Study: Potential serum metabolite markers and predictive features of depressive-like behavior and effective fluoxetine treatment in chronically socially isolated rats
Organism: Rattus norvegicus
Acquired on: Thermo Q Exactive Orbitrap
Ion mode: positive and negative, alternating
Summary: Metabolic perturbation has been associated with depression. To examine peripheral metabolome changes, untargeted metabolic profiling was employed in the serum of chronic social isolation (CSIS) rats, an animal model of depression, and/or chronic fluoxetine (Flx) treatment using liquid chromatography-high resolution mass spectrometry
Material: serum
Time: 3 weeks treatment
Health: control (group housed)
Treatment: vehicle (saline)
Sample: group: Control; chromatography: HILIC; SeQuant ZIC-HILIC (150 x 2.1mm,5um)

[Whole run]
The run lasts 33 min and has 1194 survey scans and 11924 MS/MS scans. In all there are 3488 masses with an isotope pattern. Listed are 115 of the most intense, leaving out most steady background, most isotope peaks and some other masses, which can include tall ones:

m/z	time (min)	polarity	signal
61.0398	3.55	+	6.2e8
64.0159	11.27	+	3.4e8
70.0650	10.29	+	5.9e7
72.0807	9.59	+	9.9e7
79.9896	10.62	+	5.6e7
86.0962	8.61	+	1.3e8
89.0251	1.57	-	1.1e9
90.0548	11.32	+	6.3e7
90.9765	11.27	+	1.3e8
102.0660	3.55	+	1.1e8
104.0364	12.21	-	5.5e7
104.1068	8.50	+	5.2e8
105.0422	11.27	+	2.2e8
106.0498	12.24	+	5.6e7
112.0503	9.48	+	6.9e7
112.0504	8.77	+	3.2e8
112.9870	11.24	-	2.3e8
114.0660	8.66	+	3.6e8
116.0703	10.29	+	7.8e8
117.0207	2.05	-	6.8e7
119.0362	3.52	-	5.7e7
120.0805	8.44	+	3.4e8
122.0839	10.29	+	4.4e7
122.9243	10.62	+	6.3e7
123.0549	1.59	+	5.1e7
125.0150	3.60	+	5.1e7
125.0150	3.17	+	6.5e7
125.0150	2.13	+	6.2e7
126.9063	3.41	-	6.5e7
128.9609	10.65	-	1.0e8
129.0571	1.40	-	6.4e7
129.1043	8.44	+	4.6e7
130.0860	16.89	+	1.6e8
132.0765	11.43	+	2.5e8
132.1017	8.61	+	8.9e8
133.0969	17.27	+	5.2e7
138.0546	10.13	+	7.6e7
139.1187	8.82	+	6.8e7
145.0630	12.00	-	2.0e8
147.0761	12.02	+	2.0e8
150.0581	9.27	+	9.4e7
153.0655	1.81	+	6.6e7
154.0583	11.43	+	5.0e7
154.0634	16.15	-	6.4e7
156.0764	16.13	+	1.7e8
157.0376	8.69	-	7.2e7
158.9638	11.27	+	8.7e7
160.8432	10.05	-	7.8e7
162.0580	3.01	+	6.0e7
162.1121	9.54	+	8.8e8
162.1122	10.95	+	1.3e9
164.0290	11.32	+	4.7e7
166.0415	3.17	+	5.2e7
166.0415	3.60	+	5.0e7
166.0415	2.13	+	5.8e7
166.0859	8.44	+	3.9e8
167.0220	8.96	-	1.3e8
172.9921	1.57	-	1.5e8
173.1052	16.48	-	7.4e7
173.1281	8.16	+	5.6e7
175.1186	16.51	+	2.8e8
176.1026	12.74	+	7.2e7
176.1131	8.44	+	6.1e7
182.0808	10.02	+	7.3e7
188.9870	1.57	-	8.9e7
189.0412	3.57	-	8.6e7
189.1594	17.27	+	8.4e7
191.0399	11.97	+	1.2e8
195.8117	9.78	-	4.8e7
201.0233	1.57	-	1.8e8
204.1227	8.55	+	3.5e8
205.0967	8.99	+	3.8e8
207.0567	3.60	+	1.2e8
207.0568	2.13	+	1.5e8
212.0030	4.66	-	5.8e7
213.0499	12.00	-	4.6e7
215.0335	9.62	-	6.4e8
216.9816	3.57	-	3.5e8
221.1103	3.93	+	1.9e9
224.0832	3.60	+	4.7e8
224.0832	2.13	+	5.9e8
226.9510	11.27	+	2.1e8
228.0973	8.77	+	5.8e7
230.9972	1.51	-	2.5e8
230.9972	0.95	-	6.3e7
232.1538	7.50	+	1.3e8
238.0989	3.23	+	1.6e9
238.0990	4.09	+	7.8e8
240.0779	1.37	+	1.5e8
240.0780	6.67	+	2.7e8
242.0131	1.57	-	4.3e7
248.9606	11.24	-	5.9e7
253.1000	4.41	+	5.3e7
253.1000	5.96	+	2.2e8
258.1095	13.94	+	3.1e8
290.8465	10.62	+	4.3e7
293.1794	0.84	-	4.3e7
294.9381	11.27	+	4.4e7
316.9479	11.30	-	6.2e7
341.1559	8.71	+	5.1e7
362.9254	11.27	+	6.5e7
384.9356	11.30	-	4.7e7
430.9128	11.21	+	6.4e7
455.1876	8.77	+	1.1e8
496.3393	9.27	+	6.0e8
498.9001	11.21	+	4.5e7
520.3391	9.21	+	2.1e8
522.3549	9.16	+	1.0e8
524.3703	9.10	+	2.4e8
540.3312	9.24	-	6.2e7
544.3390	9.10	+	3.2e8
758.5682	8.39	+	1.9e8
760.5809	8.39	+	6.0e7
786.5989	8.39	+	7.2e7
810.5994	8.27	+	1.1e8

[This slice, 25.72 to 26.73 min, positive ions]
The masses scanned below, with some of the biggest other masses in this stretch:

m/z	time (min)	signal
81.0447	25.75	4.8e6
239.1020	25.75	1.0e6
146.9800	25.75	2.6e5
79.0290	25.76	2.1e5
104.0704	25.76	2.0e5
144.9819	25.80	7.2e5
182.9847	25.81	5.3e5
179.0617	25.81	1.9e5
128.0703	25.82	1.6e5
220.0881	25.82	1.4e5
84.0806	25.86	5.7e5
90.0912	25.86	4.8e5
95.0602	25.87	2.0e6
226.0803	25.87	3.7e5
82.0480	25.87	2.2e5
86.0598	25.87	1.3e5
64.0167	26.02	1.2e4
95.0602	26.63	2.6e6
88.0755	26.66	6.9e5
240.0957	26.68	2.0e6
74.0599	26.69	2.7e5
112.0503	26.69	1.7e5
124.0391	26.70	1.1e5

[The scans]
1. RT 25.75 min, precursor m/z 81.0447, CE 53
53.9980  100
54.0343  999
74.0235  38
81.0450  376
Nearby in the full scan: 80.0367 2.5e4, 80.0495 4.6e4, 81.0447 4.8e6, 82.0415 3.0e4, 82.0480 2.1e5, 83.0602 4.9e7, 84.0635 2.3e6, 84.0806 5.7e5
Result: C4H5N2+; most likely C4H4N2 as [M+H]+. No structure assigned. Confidence 0.88.
Peak assignments: 81.0450 C4H5N2+ (precursor); 54.0343 C3H4N+

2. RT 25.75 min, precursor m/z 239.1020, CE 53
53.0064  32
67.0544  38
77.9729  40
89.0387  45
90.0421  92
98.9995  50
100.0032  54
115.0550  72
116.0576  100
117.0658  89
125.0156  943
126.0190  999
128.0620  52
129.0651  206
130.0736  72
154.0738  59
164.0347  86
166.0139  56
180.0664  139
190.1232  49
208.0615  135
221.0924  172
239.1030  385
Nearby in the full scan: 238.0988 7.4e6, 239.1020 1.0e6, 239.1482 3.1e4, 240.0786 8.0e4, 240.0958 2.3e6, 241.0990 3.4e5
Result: The ion is C13H17ClNO+. The selected precursor is its M+1 isotope peak.

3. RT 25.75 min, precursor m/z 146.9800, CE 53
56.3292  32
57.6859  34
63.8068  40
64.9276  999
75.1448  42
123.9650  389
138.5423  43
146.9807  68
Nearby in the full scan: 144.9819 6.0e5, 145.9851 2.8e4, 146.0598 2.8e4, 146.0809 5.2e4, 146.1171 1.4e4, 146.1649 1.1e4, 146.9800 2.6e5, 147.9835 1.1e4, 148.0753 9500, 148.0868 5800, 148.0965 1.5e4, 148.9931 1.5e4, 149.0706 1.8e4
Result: Reads as inorganic or metal-containing ion. Confidence 0.80.

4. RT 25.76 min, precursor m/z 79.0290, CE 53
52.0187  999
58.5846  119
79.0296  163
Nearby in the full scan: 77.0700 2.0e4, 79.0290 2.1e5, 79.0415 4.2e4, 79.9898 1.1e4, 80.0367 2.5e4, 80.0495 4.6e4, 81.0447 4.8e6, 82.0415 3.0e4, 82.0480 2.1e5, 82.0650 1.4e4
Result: The ion is C4H3N2+. This scan alone may not settle the call. Confidence 0.94.
Peak assignments: 79.0296 C4H3N2+ (precursor); 52.0187 C3H2N+

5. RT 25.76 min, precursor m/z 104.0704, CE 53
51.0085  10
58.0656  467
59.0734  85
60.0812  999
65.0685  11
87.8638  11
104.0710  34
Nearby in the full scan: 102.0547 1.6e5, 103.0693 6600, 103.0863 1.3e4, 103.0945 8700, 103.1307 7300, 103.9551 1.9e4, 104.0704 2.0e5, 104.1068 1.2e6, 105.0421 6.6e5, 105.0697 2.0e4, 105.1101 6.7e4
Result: C4H10NO2+; most likely C4H9NO2 as [M+H]+. No structure assigned. Confidence 0.74. The spectrum may be mixed.
Peak assignments: 104.0710 C4H10NO2+ (precursor); 60.0812 C3H10N+; 58.0656 C3H8N+

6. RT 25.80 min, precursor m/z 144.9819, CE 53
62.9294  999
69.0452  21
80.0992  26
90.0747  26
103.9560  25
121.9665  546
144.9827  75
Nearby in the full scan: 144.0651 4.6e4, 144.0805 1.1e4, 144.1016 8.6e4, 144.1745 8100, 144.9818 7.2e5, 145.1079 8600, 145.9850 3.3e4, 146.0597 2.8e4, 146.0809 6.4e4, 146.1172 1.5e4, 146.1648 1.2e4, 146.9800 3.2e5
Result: Reads as inorganic or metal-containing ion. Confidence 0.80.

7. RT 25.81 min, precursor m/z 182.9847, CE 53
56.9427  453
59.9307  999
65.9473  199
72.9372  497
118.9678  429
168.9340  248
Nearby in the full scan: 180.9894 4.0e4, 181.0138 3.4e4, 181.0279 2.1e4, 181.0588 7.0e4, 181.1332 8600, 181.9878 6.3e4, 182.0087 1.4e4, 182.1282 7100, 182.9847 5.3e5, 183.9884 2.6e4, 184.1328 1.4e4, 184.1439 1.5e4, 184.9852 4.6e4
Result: Reads as inorganic or metal-containing ion. Confidence 0.80.

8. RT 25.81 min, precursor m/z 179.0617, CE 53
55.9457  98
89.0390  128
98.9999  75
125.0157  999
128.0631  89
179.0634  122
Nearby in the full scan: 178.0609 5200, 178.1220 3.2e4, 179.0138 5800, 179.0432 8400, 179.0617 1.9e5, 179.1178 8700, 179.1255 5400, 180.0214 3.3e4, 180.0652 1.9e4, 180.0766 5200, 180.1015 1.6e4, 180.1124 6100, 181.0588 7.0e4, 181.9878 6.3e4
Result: Best ion formula, uncertain: C11H12Cl+. Confidence 0.69.
Structure candidates for C11H13ClO [M+H-H2O]+, most likely first: 1-(4-chlorophenyl)cyclopentan-1-ol, OC1(c2ccc(Cl)cc2)CCCC1 (0.13); 1-(2-chlorophenyl)cyclopentan-1-ol, OC1(c2ccccc2Cl)CCCC1 (0.06); other (0.81)
Peak assignments: 179.0634 C11H12Cl+ (precursor); 125.0157 C7H6Cl+; 98.9999 C5H4Cl+; 89.0390 C7H5+

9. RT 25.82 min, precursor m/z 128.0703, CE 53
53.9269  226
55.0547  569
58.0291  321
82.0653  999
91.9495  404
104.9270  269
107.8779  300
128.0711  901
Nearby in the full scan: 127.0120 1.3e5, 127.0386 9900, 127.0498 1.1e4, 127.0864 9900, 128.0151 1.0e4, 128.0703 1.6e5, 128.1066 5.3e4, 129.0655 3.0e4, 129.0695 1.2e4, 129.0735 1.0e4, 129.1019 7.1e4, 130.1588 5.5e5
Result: Neutral losses: CH2O2 to 82.0653.

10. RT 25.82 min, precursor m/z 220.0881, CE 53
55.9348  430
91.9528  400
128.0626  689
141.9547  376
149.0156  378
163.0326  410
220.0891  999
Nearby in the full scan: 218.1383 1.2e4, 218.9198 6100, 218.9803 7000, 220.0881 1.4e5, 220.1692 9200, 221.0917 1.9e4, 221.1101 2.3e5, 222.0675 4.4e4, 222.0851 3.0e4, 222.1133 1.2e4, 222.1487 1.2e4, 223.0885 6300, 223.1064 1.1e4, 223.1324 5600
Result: The ion is C13H15ClN+. Another ion of the same compound would help confirm this.

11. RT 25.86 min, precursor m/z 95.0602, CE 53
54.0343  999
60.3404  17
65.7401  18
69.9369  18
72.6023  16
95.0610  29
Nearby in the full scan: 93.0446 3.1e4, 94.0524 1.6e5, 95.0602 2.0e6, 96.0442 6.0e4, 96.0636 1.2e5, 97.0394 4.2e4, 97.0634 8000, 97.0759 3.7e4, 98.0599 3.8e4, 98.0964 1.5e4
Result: The ion is C5H7N2+. This scan alone may not settle the call. Confidence 0.96.
Peak assignments: 95.0610 C5H7N2+ (precursor); 54.0343 C3H4N+

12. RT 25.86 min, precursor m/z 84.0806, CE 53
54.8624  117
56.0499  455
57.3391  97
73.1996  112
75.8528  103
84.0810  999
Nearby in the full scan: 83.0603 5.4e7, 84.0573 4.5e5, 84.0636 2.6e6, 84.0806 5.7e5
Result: The ion is C5H10N+. This scan alone may not settle the call. Confidence 0.98. The spectrum may be mixed.
Structure candidates for C5H11NO [M+H-H2O]+, most likely first: N-Butylformamide, CCCCNC=O (0.16); Diethylformamide, CCN(C=O)CC (0.03); other (0.81)
Peak assignments: 84.0810 C5H10N+ (precursor); 56.0499 C3H6N+

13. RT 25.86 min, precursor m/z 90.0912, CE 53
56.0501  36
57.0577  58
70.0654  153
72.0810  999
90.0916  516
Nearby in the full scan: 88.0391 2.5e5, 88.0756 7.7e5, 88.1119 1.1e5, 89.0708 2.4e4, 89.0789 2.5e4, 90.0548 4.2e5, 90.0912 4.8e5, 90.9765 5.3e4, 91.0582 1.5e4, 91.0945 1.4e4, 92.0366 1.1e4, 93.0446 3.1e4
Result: [M+H]+ of C4H11NO; a weak lead is Dimethylethanolamine, CN(C)CCO or something close to it. Confidence 0.52. Likely class: Organonitrogen compounds.
Structure candidates for C4H11NO [M+H]+, most likely first: Dimethylethanolamine, CN(C)CCO (0.45); other (0.55)
Peak assignments: 90.0916 C4H12NO+ (precursor); 72.0810 C4H10N+

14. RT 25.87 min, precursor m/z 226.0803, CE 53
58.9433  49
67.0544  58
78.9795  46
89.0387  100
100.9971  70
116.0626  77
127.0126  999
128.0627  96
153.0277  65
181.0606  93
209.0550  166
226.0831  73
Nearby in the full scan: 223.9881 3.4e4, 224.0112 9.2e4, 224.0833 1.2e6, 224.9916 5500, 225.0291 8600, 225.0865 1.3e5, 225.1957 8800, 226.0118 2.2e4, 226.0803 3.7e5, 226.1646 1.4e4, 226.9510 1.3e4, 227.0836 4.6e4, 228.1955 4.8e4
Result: The ion is C12H15ClNO+. The selected precursor is its M+2 isotope peak.

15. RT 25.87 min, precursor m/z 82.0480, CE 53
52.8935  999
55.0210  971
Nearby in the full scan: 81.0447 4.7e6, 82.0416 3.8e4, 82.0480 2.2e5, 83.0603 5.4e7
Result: Best ion formula, uncertain: C4H5N2+. The selected precursor is its M+1 isotope peak.

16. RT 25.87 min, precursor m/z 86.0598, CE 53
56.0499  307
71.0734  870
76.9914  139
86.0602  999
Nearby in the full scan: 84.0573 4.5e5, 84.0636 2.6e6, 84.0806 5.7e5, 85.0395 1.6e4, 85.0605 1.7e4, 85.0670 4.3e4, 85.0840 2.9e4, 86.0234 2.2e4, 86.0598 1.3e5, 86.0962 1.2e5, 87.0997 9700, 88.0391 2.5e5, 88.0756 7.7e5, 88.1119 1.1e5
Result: The ion is C4H8NO+. This scan alone may not settle the call. The spectrum may be mixed.

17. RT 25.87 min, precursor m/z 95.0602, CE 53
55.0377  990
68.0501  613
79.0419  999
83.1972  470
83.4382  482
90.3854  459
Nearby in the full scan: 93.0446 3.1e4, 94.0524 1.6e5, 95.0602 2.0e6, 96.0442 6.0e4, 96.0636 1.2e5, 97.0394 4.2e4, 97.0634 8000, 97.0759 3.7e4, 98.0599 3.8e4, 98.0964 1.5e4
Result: The ion is C5H7N2+. Much of the strong signal is not assigned to this ion.

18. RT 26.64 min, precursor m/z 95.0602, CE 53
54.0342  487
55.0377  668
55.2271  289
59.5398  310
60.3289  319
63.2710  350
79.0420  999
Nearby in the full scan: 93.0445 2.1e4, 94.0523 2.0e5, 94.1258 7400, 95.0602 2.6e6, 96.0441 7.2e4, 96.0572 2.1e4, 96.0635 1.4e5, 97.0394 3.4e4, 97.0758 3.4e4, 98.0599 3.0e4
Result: The ion is C5H7N2+. Much of the strong signal is not assigned to this ion.

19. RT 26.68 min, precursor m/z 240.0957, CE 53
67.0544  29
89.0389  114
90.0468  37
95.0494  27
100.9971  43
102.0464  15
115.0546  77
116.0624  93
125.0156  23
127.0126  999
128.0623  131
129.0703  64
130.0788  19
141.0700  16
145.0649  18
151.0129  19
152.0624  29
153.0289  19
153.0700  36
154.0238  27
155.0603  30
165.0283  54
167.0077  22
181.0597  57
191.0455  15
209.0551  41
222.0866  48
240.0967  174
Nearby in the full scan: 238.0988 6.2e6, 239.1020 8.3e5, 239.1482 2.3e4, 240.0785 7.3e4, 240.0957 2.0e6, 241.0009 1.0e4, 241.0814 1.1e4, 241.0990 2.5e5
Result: The ion is C13H17ClNO+. The selected precursor is its M+2 isotope peak.

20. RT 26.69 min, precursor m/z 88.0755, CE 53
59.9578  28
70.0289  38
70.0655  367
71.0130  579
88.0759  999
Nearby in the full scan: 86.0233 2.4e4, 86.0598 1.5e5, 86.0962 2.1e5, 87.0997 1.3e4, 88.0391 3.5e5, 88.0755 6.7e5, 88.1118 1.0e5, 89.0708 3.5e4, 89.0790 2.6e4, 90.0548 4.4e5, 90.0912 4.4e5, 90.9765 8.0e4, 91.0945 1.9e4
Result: C4H10NO+; most likely C4H9NO as [M+H]+. No structure assigned.

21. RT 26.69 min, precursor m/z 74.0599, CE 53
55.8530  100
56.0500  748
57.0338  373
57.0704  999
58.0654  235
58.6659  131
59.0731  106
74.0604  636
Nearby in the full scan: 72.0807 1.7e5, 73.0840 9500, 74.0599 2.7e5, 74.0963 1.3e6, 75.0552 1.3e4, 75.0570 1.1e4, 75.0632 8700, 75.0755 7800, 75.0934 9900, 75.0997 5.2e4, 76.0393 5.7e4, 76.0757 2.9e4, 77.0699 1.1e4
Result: C3H8NO+; most likely C3H7NO as [M+H]+. No structure assigned. The spectrum may be mixed.

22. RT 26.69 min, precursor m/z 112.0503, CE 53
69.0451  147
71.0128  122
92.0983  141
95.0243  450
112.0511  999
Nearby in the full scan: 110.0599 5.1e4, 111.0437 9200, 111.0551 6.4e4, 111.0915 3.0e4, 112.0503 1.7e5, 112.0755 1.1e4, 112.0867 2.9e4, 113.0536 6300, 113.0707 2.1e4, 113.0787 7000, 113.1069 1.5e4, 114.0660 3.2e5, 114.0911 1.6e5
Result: [M+H]+ of C4H5N3O; a weak lead is Cytosine, N=c1ccnc(O)[nH]1 or something close to it. Confidence 0.52.
Structure candidates for C4H5N3O [M+H]+, most likely first: Cytosine, N=c1ccnc(O)[nH]1 (0.47); other (0.53)
Peak assignments: 112.0511 C4H6N3O+ (precursor); 95.0243 C4H3N2O+; 69.0451 C3H5N2+

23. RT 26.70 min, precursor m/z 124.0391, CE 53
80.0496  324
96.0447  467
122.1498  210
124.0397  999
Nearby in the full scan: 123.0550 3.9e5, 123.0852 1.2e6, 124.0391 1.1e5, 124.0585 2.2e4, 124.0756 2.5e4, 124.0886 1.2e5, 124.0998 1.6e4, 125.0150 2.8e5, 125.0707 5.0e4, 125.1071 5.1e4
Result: C6H6NO2+; most likely C6H5NO2 as [M+H]+. No structure assigned. Confidence 0.77. The spectrum may be mixed.
Structure candidates for C6H5NO2 [M+H]+, most likely first: nicotinic acid, O=C(O)c1cccnc1 (0.48); Isonicotinic acid, O=C(O)c1ccncc1 (0.16); Picolinic acid, O=C(O)c1ccccn1 (0.04); other (0.32)
Peak assignments: 124.0397 C6H6NO2+ (precursor); 96.0447 C5H6NO+; 80.0496 C5H6N+

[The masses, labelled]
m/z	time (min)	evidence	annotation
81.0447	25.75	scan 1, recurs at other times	probably C4H4N2 [M+H]+ (perhaps background, or a peak's tail)
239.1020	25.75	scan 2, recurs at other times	perhaps an isotope peak of C13H17ClNO+ (perhaps background, or a peak's tail)
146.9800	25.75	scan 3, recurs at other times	probably an inorganic or metal-containing ion (perhaps background, or a peak's tail)
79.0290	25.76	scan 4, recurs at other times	probably C4H3N2+ (perhaps background, or a peak's tail)
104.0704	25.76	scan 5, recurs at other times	probably C4H9NO2 [M+H]+ (the spectrum may be mixed) (perhaps background, or a peak's tail)
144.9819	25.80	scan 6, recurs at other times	probably an inorganic or metal-containing ion (perhaps background, or a peak's tail)
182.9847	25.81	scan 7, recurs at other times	probably an inorganic or metal-containing ion (perhaps background, or a peak's tail)
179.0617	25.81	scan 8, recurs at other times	tentatively C11H12Cl+ (perhaps background, or a peak's tail)
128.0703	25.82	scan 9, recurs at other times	not assigned (perhaps background, or a peak's tail)
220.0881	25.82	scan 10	probably C13H15ClN+
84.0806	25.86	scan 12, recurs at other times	probably C5H10N+ (the spectrum may be mixed) (perhaps background, or a peak's tail)
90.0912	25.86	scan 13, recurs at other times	tentatively Dimethylethanolamine or an isomer, C4H11NO [M+H]+ (perhaps background, or a peak's tail)
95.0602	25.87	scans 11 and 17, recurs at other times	probably C5H7N2+ (perhaps background, or a peak's tail)
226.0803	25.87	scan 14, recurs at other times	perhaps an isotope peak of C12H15ClNO+ (perhaps background, or a peak's tail)
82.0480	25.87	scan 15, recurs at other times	perhaps an isotope peak of C4H5N2+ (perhaps background, or a peak's tail)
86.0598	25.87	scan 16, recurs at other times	probably C4H8NO+ (the spectrum may be mixed) (perhaps background, or a peak's tail)
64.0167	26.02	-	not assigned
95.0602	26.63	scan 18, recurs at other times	probably C5H7N2+ (the spectrum may be mixed) (perhaps background, or a peak's tail)
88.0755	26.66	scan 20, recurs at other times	probably C4H9NO [M+H]+ (perhaps background, or a peak's tail)
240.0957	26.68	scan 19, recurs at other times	perhaps an isotope peak of C13H17ClNO+ (perhaps background, or a peak's tail)
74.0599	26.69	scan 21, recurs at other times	probably C3H7NO [M+H]+ (the spectrum may be mixed) (perhaps background, or a peak's tail)
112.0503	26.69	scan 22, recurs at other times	tentatively Cytosine or an isomer, C4H5N3O [M+H]+ (perhaps background, or a peak's tail)
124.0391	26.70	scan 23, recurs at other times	probably C6H5NO2 [M+H]+ (the spectrum may be mixed) (perhaps background, or a peak's tail)